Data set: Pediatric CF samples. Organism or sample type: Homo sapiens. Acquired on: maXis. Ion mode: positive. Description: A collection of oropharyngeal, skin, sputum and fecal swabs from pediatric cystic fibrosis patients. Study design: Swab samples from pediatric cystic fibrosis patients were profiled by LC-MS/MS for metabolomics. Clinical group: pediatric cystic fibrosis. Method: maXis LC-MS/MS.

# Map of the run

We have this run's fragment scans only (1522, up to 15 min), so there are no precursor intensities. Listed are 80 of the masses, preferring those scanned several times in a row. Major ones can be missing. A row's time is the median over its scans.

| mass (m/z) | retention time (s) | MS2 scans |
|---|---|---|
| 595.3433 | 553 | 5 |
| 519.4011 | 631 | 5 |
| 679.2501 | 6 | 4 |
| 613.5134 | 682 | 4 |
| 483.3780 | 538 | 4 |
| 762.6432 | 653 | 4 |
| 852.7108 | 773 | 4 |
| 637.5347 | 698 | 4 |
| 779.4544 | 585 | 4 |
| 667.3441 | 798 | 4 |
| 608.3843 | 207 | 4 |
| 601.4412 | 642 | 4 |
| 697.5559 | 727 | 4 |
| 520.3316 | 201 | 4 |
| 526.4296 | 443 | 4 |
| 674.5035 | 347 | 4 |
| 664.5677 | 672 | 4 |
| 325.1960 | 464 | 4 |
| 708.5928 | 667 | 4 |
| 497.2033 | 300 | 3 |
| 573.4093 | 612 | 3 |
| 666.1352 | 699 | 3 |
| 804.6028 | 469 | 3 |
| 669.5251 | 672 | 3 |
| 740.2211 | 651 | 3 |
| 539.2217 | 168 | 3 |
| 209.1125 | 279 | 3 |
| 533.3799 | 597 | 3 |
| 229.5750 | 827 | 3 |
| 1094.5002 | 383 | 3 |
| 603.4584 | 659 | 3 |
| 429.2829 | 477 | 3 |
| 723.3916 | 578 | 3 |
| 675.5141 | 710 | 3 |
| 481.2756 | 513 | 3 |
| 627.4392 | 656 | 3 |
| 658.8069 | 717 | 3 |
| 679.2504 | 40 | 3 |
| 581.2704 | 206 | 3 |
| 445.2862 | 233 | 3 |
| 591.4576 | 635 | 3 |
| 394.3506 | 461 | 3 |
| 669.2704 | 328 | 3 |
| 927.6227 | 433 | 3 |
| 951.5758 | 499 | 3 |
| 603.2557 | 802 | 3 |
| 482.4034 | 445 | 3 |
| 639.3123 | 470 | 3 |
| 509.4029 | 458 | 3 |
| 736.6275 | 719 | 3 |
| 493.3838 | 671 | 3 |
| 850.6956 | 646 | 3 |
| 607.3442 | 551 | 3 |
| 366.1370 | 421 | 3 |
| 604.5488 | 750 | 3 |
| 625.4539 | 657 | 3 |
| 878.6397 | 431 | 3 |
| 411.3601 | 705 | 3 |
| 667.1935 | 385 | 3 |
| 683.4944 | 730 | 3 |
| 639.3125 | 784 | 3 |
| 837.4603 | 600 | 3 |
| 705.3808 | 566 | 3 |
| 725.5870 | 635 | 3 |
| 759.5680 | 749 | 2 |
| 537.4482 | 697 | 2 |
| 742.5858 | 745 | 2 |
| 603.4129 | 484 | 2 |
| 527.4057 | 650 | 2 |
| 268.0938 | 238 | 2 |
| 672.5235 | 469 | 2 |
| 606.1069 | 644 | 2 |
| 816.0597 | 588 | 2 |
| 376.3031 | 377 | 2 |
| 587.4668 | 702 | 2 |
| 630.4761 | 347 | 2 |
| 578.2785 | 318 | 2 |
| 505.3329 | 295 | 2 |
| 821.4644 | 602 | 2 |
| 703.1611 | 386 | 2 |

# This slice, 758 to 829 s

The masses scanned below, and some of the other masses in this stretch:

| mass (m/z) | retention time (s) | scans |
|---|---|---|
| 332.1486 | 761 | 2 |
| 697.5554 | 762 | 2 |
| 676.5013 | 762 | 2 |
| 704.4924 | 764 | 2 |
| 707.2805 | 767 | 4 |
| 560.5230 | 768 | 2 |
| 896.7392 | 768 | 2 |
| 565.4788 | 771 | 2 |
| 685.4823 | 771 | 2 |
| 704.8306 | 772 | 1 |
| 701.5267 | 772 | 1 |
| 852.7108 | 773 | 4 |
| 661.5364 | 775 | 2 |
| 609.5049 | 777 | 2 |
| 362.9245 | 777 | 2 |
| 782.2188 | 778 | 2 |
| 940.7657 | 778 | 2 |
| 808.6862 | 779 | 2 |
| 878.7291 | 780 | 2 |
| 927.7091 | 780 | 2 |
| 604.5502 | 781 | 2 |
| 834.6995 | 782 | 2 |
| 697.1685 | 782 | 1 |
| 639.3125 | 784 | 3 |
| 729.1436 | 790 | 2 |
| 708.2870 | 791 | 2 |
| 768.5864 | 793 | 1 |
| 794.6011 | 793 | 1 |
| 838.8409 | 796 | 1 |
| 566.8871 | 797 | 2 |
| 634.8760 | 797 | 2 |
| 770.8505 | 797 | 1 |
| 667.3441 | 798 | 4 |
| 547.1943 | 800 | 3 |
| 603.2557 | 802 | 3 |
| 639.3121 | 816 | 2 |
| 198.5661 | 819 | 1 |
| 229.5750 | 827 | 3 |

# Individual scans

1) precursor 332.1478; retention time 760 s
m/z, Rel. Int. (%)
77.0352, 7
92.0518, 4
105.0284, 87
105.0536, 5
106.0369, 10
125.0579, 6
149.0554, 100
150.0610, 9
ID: Ion formula probably C18H22NO5+. This scan alone may not settle the call. Much of the strong signal is not assigned to this ion.

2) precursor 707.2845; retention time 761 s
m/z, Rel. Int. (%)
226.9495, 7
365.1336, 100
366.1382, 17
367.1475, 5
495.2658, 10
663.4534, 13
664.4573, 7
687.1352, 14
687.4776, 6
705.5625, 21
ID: Ion formula probably C40H44NaO10+. This scan alone may not settle the call. (p = 0.75).
Assigned peaks:
  365.1336: C20H22NaO5+
  367.1475: C29H19+

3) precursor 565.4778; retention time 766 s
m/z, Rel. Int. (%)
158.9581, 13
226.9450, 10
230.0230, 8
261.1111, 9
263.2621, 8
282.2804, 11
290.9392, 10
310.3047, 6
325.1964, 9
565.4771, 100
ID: Ion formula probably C33H66NaO5+. This ion alone may not settle the call.

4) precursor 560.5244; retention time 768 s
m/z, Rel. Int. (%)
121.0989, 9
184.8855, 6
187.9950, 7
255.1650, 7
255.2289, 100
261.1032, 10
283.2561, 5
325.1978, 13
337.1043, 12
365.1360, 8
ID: Ion formula probably C33H70NO5+. This scan alone may not settle the call. Much of the strong signal is not assigned to this ion.

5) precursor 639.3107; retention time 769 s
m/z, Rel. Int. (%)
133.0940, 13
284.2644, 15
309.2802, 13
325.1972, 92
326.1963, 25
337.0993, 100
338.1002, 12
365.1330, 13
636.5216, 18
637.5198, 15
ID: Ranked ion formulas (unconfirmed): C31H47N2O12+ 0.09.

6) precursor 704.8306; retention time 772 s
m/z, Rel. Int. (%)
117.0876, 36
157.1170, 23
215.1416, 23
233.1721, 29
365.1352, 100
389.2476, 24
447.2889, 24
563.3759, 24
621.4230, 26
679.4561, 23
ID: Unknown.

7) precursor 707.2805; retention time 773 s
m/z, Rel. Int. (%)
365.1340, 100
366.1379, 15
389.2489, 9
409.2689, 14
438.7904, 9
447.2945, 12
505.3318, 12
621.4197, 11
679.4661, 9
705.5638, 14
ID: Ion formula probably C40H44NaO10+. (p = 0.60).
Assigned peaks:
  365.1340: C20H22NaO5+

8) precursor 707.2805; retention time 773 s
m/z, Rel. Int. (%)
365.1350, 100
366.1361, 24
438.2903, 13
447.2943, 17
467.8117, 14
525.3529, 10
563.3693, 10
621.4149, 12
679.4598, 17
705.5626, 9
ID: Ion formula probably C40H44NaO10+. (p = 0.62).
Assigned peaks:
  365.1350: C20H22NaO5+

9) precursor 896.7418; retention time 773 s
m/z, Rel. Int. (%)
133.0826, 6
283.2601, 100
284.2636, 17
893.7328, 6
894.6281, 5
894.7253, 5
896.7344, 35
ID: Ion formula probably C49H102NO12+. Much of the strong signal is not assigned to this ion.

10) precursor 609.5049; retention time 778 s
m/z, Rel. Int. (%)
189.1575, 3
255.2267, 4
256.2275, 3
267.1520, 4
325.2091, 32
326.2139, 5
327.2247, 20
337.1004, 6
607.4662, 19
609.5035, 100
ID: No annotation.

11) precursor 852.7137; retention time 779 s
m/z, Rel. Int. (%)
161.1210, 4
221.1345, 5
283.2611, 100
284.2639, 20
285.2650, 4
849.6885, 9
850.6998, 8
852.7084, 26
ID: Ion formula probably C47H98NO11+. (p = 0.65).
Possible structures for C47H94O11 [M+NH4]+ (probability):
  CCCCCCCCCCCCCCCC(=O)OCCOCCOCCOCCOCCOCCOCCOCCOCCOCCCCCCCCCCCCC (49%)
  none of these (51%)
Assigned peaks:
  283.2611: C18H35O2+
  852.7084: C47H98NO11+ precursor

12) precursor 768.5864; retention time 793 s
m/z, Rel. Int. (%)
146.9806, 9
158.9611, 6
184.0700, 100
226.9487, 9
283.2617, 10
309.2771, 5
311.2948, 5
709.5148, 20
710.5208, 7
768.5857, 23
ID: Ion formula probably C44H83NO7P+.

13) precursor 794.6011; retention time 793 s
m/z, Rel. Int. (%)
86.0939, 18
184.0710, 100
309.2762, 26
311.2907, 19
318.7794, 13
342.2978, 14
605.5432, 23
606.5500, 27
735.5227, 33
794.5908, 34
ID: Ion formula probably C46H85NO7P+.

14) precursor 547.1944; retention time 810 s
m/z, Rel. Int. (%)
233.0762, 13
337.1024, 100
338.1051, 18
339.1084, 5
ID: Ranked ion formulas (unconfirmed): C23H35N2O11S+ 0.09.

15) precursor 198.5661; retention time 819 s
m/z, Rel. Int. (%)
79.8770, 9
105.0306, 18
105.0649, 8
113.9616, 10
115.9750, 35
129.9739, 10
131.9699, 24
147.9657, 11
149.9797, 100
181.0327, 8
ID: Likely inorganic or metal-containing ion. (p = 0.65)

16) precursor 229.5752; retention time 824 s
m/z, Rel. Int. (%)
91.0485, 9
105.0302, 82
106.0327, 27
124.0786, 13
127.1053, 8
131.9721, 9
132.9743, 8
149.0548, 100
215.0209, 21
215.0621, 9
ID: Unknown.

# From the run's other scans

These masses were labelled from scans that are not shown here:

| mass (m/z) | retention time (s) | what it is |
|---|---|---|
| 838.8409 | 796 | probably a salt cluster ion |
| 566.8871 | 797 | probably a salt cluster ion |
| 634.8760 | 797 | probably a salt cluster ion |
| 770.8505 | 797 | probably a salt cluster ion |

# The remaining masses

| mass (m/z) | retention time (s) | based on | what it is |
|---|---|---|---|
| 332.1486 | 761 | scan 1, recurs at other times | tentatively C18H22NO5+ (the spectrum may be mixed) (perhaps background, or a peak's tail) |
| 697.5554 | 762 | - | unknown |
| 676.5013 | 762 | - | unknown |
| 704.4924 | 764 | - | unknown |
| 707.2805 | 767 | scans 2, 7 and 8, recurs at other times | tentatively C40H44NaO10+ (perhaps background, or a peak's tail) |
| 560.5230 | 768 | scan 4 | tentatively C33H70NO5+ (the spectrum may be mixed), in a PEG-type series, so probably a contaminant |
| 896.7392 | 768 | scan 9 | tentatively C49H102NO12+ (the spectrum may be mixed) |
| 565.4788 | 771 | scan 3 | tentatively C33H66NaO5+ |
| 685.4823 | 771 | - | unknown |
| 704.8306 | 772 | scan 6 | unknown |
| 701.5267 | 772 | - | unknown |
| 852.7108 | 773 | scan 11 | tentatively C47H98NO11+ |
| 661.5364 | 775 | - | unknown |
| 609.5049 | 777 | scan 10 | unknown |
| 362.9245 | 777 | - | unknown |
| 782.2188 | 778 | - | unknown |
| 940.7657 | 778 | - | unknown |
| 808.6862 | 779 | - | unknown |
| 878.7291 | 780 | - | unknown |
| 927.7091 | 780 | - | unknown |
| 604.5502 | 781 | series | probably a PEG-type polymer or detergent, in a series 44.026 Da apart in neutral mass |
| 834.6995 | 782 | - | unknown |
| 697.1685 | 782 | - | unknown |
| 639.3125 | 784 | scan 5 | unknown |
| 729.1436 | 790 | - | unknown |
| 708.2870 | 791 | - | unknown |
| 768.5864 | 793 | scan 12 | tentatively C44H83NO7P+ |
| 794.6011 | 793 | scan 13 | tentatively C46H85NO7P+ |
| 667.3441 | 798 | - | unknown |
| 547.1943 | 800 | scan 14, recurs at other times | unknown (perhaps background, or a peak's tail) |
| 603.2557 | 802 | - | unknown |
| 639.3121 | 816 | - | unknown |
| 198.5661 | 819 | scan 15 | probably an inorganic or metal-containing ion |
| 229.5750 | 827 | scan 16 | unknown |